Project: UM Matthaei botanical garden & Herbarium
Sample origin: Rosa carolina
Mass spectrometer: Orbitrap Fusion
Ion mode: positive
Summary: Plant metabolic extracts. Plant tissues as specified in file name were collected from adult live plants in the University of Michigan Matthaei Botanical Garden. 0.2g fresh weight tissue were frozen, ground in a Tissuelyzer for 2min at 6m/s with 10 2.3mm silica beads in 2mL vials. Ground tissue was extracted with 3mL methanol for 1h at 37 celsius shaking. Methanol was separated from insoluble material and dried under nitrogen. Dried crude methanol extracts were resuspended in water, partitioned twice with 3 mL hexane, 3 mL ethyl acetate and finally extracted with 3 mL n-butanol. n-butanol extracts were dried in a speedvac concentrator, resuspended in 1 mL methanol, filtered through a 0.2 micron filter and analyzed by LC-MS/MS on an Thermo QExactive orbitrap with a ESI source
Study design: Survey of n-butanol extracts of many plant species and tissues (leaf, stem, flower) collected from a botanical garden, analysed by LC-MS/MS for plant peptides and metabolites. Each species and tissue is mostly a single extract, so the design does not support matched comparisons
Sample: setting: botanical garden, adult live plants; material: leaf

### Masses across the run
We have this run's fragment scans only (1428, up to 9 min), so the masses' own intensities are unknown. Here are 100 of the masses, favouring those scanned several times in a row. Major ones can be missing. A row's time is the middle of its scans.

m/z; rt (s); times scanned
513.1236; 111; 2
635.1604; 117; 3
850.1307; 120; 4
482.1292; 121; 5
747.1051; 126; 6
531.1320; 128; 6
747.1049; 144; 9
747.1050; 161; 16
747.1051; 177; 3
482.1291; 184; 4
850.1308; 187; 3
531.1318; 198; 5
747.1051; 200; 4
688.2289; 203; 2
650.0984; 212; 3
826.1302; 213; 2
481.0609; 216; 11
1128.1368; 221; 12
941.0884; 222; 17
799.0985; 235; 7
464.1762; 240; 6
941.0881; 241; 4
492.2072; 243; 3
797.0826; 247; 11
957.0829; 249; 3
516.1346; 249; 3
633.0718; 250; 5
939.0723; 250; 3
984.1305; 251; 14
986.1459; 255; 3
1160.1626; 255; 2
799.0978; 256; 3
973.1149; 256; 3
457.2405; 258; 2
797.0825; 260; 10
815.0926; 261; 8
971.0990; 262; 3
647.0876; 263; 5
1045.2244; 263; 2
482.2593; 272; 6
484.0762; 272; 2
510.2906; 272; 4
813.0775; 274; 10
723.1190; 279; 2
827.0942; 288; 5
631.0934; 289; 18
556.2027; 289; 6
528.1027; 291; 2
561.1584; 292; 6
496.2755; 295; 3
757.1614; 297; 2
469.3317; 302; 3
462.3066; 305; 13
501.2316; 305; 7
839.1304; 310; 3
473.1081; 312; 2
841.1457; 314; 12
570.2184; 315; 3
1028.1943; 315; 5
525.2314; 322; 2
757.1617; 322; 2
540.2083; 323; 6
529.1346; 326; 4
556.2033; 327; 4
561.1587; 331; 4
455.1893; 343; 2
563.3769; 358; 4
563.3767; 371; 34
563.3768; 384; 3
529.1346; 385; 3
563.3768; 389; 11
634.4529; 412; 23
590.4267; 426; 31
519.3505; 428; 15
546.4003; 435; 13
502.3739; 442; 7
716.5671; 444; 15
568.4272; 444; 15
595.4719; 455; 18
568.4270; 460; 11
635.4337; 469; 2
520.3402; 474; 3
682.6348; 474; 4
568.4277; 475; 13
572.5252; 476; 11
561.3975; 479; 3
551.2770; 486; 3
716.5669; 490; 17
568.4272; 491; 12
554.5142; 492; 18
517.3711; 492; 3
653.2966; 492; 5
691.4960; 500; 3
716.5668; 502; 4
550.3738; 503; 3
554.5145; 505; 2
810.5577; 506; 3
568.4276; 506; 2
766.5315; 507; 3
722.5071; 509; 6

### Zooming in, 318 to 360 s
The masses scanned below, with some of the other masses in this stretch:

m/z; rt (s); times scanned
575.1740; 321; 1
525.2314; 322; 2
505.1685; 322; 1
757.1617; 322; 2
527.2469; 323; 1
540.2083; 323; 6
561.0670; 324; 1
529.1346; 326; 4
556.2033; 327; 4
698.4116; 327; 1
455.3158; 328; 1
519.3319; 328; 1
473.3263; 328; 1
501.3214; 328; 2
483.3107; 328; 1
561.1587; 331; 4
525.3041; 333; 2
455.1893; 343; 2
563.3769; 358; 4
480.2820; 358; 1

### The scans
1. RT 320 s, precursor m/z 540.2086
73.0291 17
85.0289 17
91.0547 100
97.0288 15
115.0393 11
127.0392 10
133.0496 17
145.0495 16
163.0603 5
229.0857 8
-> Likely formula C25H30O12 ([M+NH4]+, ion C25H34NO12+). (p = 0.99).
Fragment ions:
- 73.0291 C3H5O2+
- 85.0289 C4H5O2+
- 91.0547 C7H7+
- 97.0288 C5H5O2+
- 115.0393 C5H7O3+
- 127.0392 C6H7O3+
- 133.0496 C5H9O4+
- 145.0495 C6H9O4+
- 163.0603 C6H11O5+
- 229.0857 C14H13O3+

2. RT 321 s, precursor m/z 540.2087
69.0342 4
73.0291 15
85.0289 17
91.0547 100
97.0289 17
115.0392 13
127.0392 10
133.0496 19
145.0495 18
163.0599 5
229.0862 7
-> Likely formula C25H30O12 ([M+NH4]+, ion C25H34NO12+). (p = 0.99).
Fragment ions:
- 69.0342 C4H5O+
- 73.0291 C3H5O2+
- 85.0289 C4H5O2+
- 91.0547 C7H7+
- 97.0289 C5H5O2+
- 115.0392 C5H7O3+
- 127.0392 C6H7O3+
- 133.0496 C5H9O4+
- 145.0495 C6H9O4+
- 163.0599 C6H11O5+
- 229.0862 C14H13O3+

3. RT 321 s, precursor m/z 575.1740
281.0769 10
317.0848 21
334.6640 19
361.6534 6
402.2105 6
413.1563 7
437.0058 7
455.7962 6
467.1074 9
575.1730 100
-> Tentative composition C26H32NaO13+.

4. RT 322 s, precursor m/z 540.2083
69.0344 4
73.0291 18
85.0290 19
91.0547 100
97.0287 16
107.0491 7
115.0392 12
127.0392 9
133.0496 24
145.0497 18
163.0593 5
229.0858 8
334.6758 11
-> Likely formula C25H30O12 ([M+NH4]+, ion C25H34NO12+). (p = 0.98).
Fragment ions:
- 69.0344 C4H5O+
- 73.0291 C3H5O2+
- 85.0290 C4H5O2+
- 91.0547 C7H7+
- 97.0287 C5H5O2+
- 107.0491 C7H7O+
- 115.0392 C5H7O3+
- 127.0392 C6H7O3+
- 133.0496 C5H9O4+
- 145.0497 C6H9O4+
- 163.0593 C6H11O5+
- 229.0858 C14H13O3+

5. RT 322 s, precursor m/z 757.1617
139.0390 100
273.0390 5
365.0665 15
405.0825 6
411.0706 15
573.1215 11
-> Level 4: C35H32O19 | [M+H]+.
Fragment ions:
- 139.0390 C7H7O3+
- 273.0390 C14H9O6+
- 365.0665 C20H13O7+
- 405.0825 C19H17O10+
- 411.0706 C21H15O9+

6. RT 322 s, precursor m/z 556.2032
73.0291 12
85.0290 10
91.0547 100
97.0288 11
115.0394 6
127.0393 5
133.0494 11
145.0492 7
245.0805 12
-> Likely formula C25H30O13 ([M+NH4]+, ion C25H34NO13+). (p = 1.00).
Fragment ions:
- 73.0291 C3H5O2+
- 85.0290 C4H5O2+
- 91.0547 C7H7+
- 97.0288 C5H5O2+
- 115.0394 C5H7O3+
- 127.0393 C6H7O3+
- 133.0494 C5H9O4+
- 145.0492 C6H9O4+
- 245.0805 C14H13O4+
Possible structures for C25H30O13 [M+NH4]+ (probability):
- O=C(OCc1ccccc1)c1cc(O)ccc1OC1OC(COC2OCC(O)C(O)C2O)C(O)C(O)C1O (in silico), p=0.08
- O=C(OCc1ccccc1)c1c(O)cccc1OC1OC(COC2OCC(O)C(O)C2O)C(O)C(O)C1O (in silico), p=0.05
- O=C(OCc1ccccc1)c1ccc(OC2OC(COC3OCC(O)C(O)C3O)C(O)C(O)C2O)cc1O, p=0.04
- not listed, p=0.83

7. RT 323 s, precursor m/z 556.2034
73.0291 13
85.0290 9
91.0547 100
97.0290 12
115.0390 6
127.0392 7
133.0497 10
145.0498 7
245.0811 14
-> Likely formula C25H30O13 ([M+NH4]+, ion C25H34NO13+). (p = 0.99).
Fragment ions:
- 73.0291 C3H5O2+
- 85.0290 C4H5O2+
- 91.0547 C7H7+
- 97.0290 C5H5O2+
- 115.0390 C5H7O3+
- 127.0392 C6H7O3+
- 133.0497 C5H9O4+
- 145.0498 C6H9O4+
- 245.0811 C14H13O4+
Possible structures for C25H30O13 [M+NH4]+ (probability):
- O=C(OCc1ccccc1)c1cc(O)ccc1OC1OC(COC2OCC(O)C(O)C2O)C(O)C(O)C1O (in silico), p=0.08
- O=C(OCc1ccccc1)c1c(O)cccc1OC1OC(COC2OCC(O)C(O)C2O)C(O)C(O)C1O (in silico), p=0.05
- O=C(OCc1ccccc1)c1ccc(OC2OC(COC3OCC(O)C(O)C3O)C(O)C(O)C2O)cc1O, p=0.04
- not listed, p=0.83

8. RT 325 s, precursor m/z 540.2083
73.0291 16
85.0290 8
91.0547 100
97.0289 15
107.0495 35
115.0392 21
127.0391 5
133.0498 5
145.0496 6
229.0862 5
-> Likely formula C25H30O12 ([M+NH4]+, ion C25H34NO12+). (p = 1.00).
Fragment ions:
- 73.0291 C3H5O2+
- 85.0290 C4H5O2+
- 91.0547 C7H7+
- 97.0289 C5H5O2+
- 107.0495 C7H7O+
- 115.0392 C5H7O3+
- 127.0391 C6H7O3+
- 133.0498 C5H9O4+
- 145.0496 C6H9O4+
- 229.0862 C14H13O3+

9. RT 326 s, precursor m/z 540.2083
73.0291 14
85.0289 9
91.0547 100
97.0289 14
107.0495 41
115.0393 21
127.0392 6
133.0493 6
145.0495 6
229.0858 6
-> Likely formula C25H30O12 ([M+NH4]+, ion C25H34NO12+). (p = 1.00).
Fragment ions:
- 73.0291 C3H5O2+
- 85.0289 C4H5O2+
- 91.0547 C7H7+
- 97.0289 C5H5O2+
- 107.0495 C7H7O+
- 115.0393 C5H7O3+
- 127.0392 C6H7O3+
- 133.0493 C5H9O4+
- 145.0495 C6H9O4+
- 229.0858 C14H13O3+

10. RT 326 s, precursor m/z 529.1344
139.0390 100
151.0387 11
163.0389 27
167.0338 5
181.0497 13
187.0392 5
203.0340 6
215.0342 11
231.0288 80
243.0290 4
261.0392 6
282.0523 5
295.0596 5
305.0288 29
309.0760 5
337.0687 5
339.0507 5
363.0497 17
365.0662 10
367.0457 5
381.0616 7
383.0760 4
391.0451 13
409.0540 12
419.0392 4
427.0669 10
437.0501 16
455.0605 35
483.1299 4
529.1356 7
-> Likely formula C26H24O12 ([M+H]+, ion C26H25O12+). (p = 0.77).
Fragment ions:
- 139.0390 C7H7O3+
- 151.0387 C8H7O3+
- 163.0389 C9H7O3+
- 167.0338 C8H7O4+
- 181.0497 C9H9O4+
- 187.0392 C11H7O3+
- 203.0340 C11H7O4+
- 215.0342 C12H7O4+
- 231.0288 C12H7O5+
- 243.0290 C13H7O5+
- 261.0392 C13H9O6+
- 295.0596 C17H11O5+
- 305.0288 C14H9O8+
- 309.0760 C18H13O5+
- 339.0507 C18H11O7+
- 363.0497 C20H11O7+
- 365.0662 C20H13O7+
- 367.0457 C19H11O8+
- 381.0616 C20H13O8+
- 383.0760 C20H15O8+
- 409.0540 C21H13O9+
- 427.0669 C21H15O10+
- 455.0605 C22H15O11+ loss of C4H10O
- 483.1299 C25H23O10+ loss of CH2O2
- 529.1356 C26H25O12+ precursor

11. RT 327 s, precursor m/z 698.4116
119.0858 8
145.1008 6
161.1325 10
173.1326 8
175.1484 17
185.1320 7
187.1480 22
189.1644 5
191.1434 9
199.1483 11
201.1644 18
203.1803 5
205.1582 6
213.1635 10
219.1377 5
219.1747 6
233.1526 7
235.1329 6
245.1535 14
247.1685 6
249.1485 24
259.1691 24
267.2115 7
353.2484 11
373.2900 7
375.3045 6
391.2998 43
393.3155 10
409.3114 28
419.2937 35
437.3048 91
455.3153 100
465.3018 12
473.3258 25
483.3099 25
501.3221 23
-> Likely formula C36H56O12 ([M+NH4]+, ion C36H60NO12+). (p = 1.00).
Fragment ions:
- 119.0858 C9H11+
- 145.1008 C11H13+
- 161.1325 C12H17+
- 173.1326 C13H17+
- 175.1484 C13H19+
- 185.1320 C14H17+
- 187.1480 C14H19+
- 189.1644 C14H21+
- 191.1434 C13H19O+
- 199.1483 C15H19+
- 201.1644 C15H21+
- 203.1803 C15H23+
- 205.1582 C14H21O+
- 213.1635 C16H21+
- 219.1377 C14H19O2+
- 219.1747 C15H23O+
- 233.1526 C15H21O2+
- 235.1329 C14H19O3+
- 245.1535 C16H21O2+
- 247.1685 C16H23O2+
- 249.1485 C15H21O3+
- 259.1691 C17H23O2+
- 267.2115 C20H27+
- 353.2484 C24H33O2+
- 373.2900 C28H37+
- 375.3045 C28H39+
- 393.3155 C28H41O+
- 409.3114 C28H41O2+
- 455.3153 C29H43O4+
- 473.3258 C29H45O5+
- 501.3221 C30H45O6+
Possible structures for C36H56O12 [M+NH4]+ (probability):
- Suavissimoside R1, CC1CCC2(C(=O)OC3OC(CO)C(O)C(O)C3O)CCC3(C)C(=CCC4C5(C)CC(O)C(O)C(C)(C(=O)O)C5CCC43C)C2C1(C)O, p=0.09
- CC1(C)CCC2(C(=O)OC3OC(CO)C(O)C(O)C3O)CCC3(C)C(=CCC4C5(C)CC(O)C(O)C(C)(OC=O)C5CCC43C)C2C1O, p=0.04
- not listed, p=0.87

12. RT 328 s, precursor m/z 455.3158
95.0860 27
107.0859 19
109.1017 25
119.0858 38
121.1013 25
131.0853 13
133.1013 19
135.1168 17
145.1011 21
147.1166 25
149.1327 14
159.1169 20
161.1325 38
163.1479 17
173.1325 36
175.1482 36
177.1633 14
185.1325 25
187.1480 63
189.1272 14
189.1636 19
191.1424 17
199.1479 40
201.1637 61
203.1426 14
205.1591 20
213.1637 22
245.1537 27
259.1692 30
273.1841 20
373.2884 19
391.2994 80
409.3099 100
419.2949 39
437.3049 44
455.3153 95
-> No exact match. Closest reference: Platanic acid, CC(=O)C1CCC2(C(=O)O)CCC3(C)C(CCC4C5(C)CCC(O)C(C)(C)C5CCC43C)C12 ([M+H]+ 459.3469), shifted by -4.0313 (-H4). Likely C29H42O4, observed as [M+H]+. The scaffold is a hypothesis.
Fragment ions:
- 95.0860 C7H11+
- 107.0859 C8H11+
- 109.1017 C8H13+
- 119.0858 C9H11+
- 121.1013 C9H13+
- 131.0853 C10H11+
- 133.1013 C10H13+
- 135.1168 C10H15+
- 145.1011 C11H13+
- 147.1166 C11H15+
- 149.1327 C11H17+
- 159.1169 C12H15+
- 161.1325 C12H17+
- 163.1479 C12H19+
- 173.1325 C13H17+
- 175.1482 C13H19+
- 177.1633 C13H21+
- 185.1325 C14H17+
- 187.1480 C14H19+
- 189.1636 C14H21+
- 191.1424 C13H19O+
- 199.1479 C15H19+
- 201.1637 C15H21+
- 205.1591 C14H21O+
- 213.1637 C16H21+
- 373.2884 C28H37+
- 391.2994 C28H39O+ loss of CH2O2 + H2O
- 409.3099 C28H41O2+ loss of CH2O2
- 419.2949 C29H39O2+ loss of 2 H2O
- 437.3049 C29H41O3+ loss of H2O
- 455.3153 C29H43O4+ precursor

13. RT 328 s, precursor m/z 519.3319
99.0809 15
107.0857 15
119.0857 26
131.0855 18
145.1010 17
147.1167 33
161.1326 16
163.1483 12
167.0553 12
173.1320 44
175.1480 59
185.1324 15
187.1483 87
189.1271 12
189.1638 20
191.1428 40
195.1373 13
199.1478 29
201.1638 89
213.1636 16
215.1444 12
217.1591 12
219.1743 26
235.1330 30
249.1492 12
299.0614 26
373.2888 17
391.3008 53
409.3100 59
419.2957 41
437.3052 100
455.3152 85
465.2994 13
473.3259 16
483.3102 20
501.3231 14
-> [M+H]+ of C30H46O7; probably CC1(C)CCC2(C(=O)O)CCC3(C)C(=CCC4C5(C)CC(O)C(O)C(C)(C(=O)O)C5CCC43C)C2C1O or a near isomer. (p = 0.71).
Fragment ions:
- 99.0809 C6H11O+
- 107.0857 C8H11+
- 119.0857 C9H11+
- 131.0855 C10H11+
- 145.1010 C11H13+
- 147.1167 C11H15+
- 161.1326 C12H17+
- 163.1483 C12H19+
- 167.0553 C5H11O6+
- 173.1320 C13H17+
- 175.1480 C13H19+
- 185.1324 C14H17+
- 187.1483 C14H19+
- 189.1271 C13H17O+
- 189.1638 C14H21+
- 191.1428 C13H19O+
- 195.1373 C12H19O2+
- 199.1478 C15H19+
- 201.1638 C15H21+
- 213.1636 C16H21+
- 215.1444 C15H19O+
- 217.1591 C15H21O+
- 219.1743 C15H23O+
- 235.1330 C14H19O3+
- 249.1492 C15H21O3+
- 373.2888 C28H37+
- 391.3008 C28H39O+
- 409.3100 C28H41O2+
- 419.2957 C29H39O2+
- 437.3052 C29H41O3+
- 455.3152 C29H43O4+ loss of CH2O2 + H2O
- 465.2994 C30H41O4+ loss of 3 H2O
- 473.3259 C29H45O5+ loss of CH2O2
- 483.3102 C30H43O5+ loss of 2 H2O
- 501.3231 C30H45O6+ loss of H2O

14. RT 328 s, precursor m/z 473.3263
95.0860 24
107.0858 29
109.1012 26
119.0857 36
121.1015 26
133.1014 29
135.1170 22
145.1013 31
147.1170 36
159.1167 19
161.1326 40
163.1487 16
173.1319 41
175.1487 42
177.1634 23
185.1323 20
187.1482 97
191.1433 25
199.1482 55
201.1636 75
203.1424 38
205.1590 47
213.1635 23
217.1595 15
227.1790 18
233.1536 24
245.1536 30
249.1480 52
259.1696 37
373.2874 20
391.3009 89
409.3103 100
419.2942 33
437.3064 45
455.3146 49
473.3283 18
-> The ion is C29H45O5+. (p = 1.00).
Fragment ions:
- 95.0860 C7H11+
- 107.0858 C8H11+
- 109.1012 C8H13+
- 119.0857 C9H11+
- 121.1015 C9H13+
- 133.1014 C10H13+
- 135.1170 C10H15+
- 145.1013 C11H13+
- 147.1170 C11H15+
- 159.1167 C12H15+
- 161.1326 C12H17+
- 163.1487 C12H19+
- 173.1319 C13H17+
- 175.1487 C13H19+
- 177.1634 C13H21+
- 185.1323 C14H17+
- 187.1482 C14H19+
- 191.1433 C13H19O+
- 199.1482 C15H19+
- 201.1636 C15H21+
- 203.1424 C14H19O+
- 205.1590 C14H21O+
- 213.1635 C16H21+
- 217.1595 C15H21O+
- 227.1790 C17H23+
- 233.1536 C15H21O2+
- 245.1536 C16H21O2+
- 249.1480 C15H21O3+
- 259.1696 C17H23O2+
- 391.3009 C28H39O+
- 409.3103 C28H41O2+ loss of CH2O2 + H2O
- 419.2942 C29H39O2+ loss of 3 H2O
- 437.3064 C29H41O3+ loss of 2 H2O
- 455.3146 C29H43O4+ loss of H2O
- 473.3283 C29H45O5+ precursor

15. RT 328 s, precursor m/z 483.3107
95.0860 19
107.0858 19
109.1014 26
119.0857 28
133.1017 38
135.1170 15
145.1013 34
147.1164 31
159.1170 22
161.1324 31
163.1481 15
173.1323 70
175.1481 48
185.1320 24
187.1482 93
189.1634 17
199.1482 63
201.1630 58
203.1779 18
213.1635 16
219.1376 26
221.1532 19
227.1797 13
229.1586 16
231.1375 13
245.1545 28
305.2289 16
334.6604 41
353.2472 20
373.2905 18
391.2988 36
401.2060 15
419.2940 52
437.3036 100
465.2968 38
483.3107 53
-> Appears at about the same time as scan 13, and the two masses fit one molecule, C30H46O7, as [M+H]+ there and [M+H-2H2O]+ here. The ion is then C30H43O5+.
Fragment ions:
- 95.0860 C7H11+
- 107.0858 C8H11+
- 109.1014 C8H13+
- 119.0857 C9H11+
- 133.1017 C10H13+
- 135.1170 C10H15+
- 145.1013 C11H13+
- 147.1164 C11H15+
- 159.1170 C12H15+
- 161.1324 C12H17+
- 163.1481 C12H19+
- 173.1323 C13H17+
- 175.1481 C13H19+
- 185.1320 C14H17+
- 187.1482 C14H19+
- 189.1634 C14H21+
- 199.1482 C15H19+
- 201.1630 C15H21+
- 213.1635 C16H21+
- 219.1376 C14H19O2+
- 221.1532 C14H21O2+
- 227.1797 C17H23+
- 229.1586 C16H21O+
- 231.1375 C15H19O2+
- 245.1545 C16H21O2+
- 353.2472 C24H33O2+
- 373.2905 C28H37+
- 391.2988 C28H39O+ loss of C2H4O4
- 419.2940 C29H39O2+ loss of CH2O2 + H2O
- 437.3036 C29H41O3+ loss of CH2O2
- 483.3107 C30H43O5+ precursor

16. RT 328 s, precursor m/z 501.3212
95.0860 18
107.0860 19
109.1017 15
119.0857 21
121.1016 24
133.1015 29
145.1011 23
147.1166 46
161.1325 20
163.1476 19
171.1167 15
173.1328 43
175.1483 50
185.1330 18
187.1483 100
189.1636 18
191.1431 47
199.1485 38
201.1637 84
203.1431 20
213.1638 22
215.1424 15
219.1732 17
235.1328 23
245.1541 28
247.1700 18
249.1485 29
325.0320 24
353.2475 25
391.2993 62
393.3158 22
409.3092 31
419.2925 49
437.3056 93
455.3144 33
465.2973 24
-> Elutes with scan 13, and together they fit one molecule, C30H46O7, as [M+H]+ there and [M+H-H2O]+ here. That would make the ion C30H45O6+.
Fragment ions:
- 95.0860 C7H11+
- 107.0860 C8H11+
- 109.1017 C8H13+
- 119.0857 C9H11+
- 121.1016 C9H13+
- 133.1015 C10H13+
- 145.1011 C11H13+
- 147.1166 C11H15+
- 161.1325 C12H17+
- 163.1476 C12H19+
- 171.1167 C13H15+
- 173.1328 C13H17+
- 175.1483 C13H19+
- 185.1330 C14H17+
- 187.1483 C14H19+
- 189.1636 C14H21+
- 191.1431 C13H19O+
- 199.1485 C15H19+
- 201.1637 C15H21+
- 203.1431 C14H19O+
- 213.1638 C16H21+
- 215.1424 C15H19O+
- 235.1328 C14H19O3+
- 245.1541 C16H21O2+
- 247.1700 C16H23O2+
- 249.1485 C15H21O3+
- 353.2475 C24H33O2+
- 391.2993 C28H39O+
- 393.3158 C28H41O+
- 409.3092 C28H41O2+ loss of C2H4O4
- 437.3056 C29H41O3+ loss of CH2O2 + H2O
- 455.3144 C29H43O4+ loss of CH2O2

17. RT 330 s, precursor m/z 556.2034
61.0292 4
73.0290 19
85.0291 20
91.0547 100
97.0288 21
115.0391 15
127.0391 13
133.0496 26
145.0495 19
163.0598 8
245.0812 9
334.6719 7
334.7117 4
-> Likely formula C25H30O13 ([M+NH4]+, ion C25H34NO13+). (p = 0.99).
Fragment ions:
- 61.0292 C2H5O2+
- 73.0290 C3H5O2+
- 85.0291 C4H5O2+
- 91.0547 C7H7+
- 97.0288 C5H5O2+
- 115.0391 C5H7O3+
- 127.0391 C6H7O3+
- 133.0496 C5H9O4+
- 145.0495 C6H9O4+
- 163.0598 C6H11O5+
- 245.0812 C14H13O4+
Possible structures for C25H30O13 [M+NH4]+ (probability):
- O=C(OCc1ccccc1)c1cc(O)ccc1OC1OC(COC2OCC(O)C(O)C2O)C(O)C(O)C1O (in silico), p=0.08
- O=C(OCc1ccccc1)c1c(O)cccc1OC1OC(COC2OCC(O)C(O)C2O)C(O)C(O)C1O (in silico), p=0.05
- O=C(OCc1ccccc1)c1ccc(OC2OC(COC3OCC(O)C(O)C3O)C(O)C(O)C2O)cc1O, p=0.04
- not listed, p=0.83

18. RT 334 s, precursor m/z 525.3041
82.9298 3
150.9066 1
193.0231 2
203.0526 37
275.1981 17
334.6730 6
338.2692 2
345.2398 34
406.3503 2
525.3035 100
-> Likely formula C26H46O9 ([M+Na]+, ion C26H46NaO9+). (p = 0.97). Likely class: Prenol lipids.
Fragment ions:
- 203.0526 C6H12NaO6+
- 275.1981 C16H28NaO2+
- 345.2398 C20H34NaO3+
- 525.3035 C26H46NaO9+ precursor

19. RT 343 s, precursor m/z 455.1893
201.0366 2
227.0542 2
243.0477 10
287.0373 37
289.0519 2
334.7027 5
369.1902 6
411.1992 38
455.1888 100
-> Likely formula C20H32O10 ([M+Na]+, ion C20H32NaO10+). (p = 0.83).
Fragment ions:
- 201.0366 C6H10NaO6+
- 227.0542 C10H11O6+
- 243.0477 C8H12NaO7+
- 287.0373 C9H12NaO9+
- 289.0519 C9H14NaO9+
- 411.1992 C19H32NaO8+ loss of CO2
- 455.1888 C20H32NaO10+ precursor

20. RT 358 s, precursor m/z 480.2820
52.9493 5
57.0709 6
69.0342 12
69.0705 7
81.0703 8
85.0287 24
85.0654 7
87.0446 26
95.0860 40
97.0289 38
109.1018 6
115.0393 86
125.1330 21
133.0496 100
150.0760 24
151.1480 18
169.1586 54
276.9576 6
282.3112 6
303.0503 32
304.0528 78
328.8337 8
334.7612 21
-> Tentative composition C22H42NO10+. (p = 0.81).
Fragment ions:
- 57.0709 C4H9+
- 69.0342 C4H5O+
- 69.0705 C5H9+
- 81.0703 C6H9+
- 85.0287 C4H5O2+
- 85.0654 C5H9O+
- 87.0446 C4H7O2+
- 95.0860 C7H11+
- 97.0289 C5H5O2+
- 109.1018 C8H13+
- 115.0393 C5H7O3+
- 125.1330 C9H17+
- 133.0496 C5H9O4+
- 150.0760 C5H12NO4+
- 151.1480 C11H19+
- 169.1586 C11H21O+

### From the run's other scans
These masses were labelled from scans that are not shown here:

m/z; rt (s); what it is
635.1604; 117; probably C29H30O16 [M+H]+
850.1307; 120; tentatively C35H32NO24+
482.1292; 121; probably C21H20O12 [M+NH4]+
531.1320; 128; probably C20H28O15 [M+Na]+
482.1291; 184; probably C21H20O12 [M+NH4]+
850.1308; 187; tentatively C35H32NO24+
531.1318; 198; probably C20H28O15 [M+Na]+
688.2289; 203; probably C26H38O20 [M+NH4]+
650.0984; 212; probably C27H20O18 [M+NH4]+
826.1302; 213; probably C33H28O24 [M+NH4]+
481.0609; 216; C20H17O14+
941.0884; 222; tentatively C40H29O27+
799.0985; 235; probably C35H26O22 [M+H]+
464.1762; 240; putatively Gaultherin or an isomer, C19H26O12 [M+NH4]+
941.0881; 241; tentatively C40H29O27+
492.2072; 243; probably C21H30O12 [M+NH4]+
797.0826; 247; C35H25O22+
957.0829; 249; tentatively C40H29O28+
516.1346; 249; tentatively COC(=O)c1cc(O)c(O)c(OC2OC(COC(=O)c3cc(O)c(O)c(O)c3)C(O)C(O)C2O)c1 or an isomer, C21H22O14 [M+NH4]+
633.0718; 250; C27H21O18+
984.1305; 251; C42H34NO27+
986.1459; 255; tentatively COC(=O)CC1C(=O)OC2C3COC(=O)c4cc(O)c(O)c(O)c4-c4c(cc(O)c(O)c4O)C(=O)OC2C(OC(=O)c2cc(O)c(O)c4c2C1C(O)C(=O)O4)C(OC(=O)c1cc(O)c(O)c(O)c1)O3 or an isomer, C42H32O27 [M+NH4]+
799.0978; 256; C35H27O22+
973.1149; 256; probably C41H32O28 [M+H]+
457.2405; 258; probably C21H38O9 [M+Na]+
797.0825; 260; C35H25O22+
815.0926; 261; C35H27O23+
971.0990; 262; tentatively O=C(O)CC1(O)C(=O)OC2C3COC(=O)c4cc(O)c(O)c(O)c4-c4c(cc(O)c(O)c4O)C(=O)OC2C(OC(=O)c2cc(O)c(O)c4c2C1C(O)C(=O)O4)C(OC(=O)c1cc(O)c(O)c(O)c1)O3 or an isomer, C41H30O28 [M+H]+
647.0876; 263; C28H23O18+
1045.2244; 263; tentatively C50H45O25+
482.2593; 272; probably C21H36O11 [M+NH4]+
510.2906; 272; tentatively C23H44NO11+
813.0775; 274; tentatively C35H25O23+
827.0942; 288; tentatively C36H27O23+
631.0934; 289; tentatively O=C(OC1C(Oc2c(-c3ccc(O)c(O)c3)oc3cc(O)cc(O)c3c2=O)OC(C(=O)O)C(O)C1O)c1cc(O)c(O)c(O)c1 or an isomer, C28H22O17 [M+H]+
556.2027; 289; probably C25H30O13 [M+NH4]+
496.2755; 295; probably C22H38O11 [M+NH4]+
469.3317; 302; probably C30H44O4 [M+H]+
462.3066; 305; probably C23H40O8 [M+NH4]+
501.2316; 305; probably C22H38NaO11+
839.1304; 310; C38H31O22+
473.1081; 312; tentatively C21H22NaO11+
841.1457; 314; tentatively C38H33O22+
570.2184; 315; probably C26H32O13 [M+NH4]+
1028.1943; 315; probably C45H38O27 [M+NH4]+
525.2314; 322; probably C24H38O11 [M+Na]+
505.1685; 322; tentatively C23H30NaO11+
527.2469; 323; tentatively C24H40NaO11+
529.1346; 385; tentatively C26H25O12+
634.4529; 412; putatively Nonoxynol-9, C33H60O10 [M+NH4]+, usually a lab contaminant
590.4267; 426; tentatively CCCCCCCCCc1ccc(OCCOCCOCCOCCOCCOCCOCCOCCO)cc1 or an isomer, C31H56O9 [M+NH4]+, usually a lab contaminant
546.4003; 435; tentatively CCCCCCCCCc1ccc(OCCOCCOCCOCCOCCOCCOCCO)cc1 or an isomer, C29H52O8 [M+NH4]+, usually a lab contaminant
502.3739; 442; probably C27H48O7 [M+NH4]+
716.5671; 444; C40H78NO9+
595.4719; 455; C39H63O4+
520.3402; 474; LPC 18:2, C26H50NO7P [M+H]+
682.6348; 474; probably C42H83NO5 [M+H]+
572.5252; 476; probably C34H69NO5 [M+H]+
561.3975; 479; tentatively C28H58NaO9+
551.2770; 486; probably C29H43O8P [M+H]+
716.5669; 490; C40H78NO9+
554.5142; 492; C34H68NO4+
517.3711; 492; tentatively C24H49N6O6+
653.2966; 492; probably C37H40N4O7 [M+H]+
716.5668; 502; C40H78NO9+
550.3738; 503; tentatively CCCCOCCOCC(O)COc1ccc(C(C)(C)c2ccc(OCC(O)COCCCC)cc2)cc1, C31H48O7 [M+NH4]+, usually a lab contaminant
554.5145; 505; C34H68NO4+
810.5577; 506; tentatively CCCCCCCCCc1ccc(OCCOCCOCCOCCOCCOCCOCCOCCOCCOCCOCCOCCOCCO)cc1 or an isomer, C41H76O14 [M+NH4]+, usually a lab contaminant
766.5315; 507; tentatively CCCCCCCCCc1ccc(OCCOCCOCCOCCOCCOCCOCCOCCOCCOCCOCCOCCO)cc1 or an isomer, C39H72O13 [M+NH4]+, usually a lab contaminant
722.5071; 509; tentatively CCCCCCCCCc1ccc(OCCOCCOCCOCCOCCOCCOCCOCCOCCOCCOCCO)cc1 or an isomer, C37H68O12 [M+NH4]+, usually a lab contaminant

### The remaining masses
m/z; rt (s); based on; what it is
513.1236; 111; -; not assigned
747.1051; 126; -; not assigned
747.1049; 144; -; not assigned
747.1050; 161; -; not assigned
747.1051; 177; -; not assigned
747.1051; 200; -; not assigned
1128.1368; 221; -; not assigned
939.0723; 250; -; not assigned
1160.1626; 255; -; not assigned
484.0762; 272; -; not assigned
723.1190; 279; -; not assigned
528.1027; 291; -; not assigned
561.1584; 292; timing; probably [M+Na]+ of the molecule that gives 556.2027 (C25H30O13)
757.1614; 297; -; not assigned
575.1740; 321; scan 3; tentatively C26H32NaO13+
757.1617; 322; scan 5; probably C35H32O19 [M+H]+
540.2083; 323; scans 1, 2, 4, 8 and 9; probably C25H30O12 [M+NH4]+
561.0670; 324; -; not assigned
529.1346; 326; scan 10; probably C26H24O12 [M+H]+
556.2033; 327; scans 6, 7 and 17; probably C25H30O13 [M+NH4]+
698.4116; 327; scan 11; probably C36H56O12 [M+NH4]+
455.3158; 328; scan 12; probably C29H42O4 [M+H]+
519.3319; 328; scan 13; likely CC1(C)CCC2(C(=O)O)CCC3(C)C(=CCC4C5(C)CC(O)C(O)C(C)(C(=O)O)C5CCC43C)C2C1O or an isomer, C30H46O7 [M+H]+
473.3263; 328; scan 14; C29H45O5+
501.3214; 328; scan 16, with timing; probably [M+H-H2O]+ of the molecule that gives 519.3319 (C30H46O7)
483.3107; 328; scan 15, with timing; probably [M+H-2H2O]+ of the molecule that gives 519.3319 (C30H46O7)
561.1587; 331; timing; probably [M+Na]+ of the molecule that gives 556.2033 (C25H30O13)
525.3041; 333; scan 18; probably C26H46O9 [M+Na]+
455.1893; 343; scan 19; probably C20H32O10 [M+Na]+
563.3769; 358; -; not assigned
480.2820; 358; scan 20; tentatively C22H42NO10+
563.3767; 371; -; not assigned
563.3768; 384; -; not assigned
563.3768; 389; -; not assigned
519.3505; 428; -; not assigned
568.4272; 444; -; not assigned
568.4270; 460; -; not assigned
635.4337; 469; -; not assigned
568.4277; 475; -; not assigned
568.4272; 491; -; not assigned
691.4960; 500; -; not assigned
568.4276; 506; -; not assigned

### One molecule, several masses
- At 289 s, 2 masses probably come from one molecule, C25H30O13: 556.2027 [M+NH4]+ and 561.1584 [M+Na]+.
- At 327 s, 2 masses probably come from one molecule, C25H30O13: 556.2033 [M+NH4]+ and 561.1587 [M+Na]+.
- At 328 s, 3 masses probably come from one molecule, likely CC1(C)CCC2(C(=O)O)CCC3(C)C(=CCC4C5(C)CC(O)C(O)C(C)(C(=O)O)C5CCC43C)C2C1O or an isomer (C30H46O7): 519.3319 [M+H]+, 501.3214 [M+H-H2O]+ and 483.3107 [M+H-2H2O]+.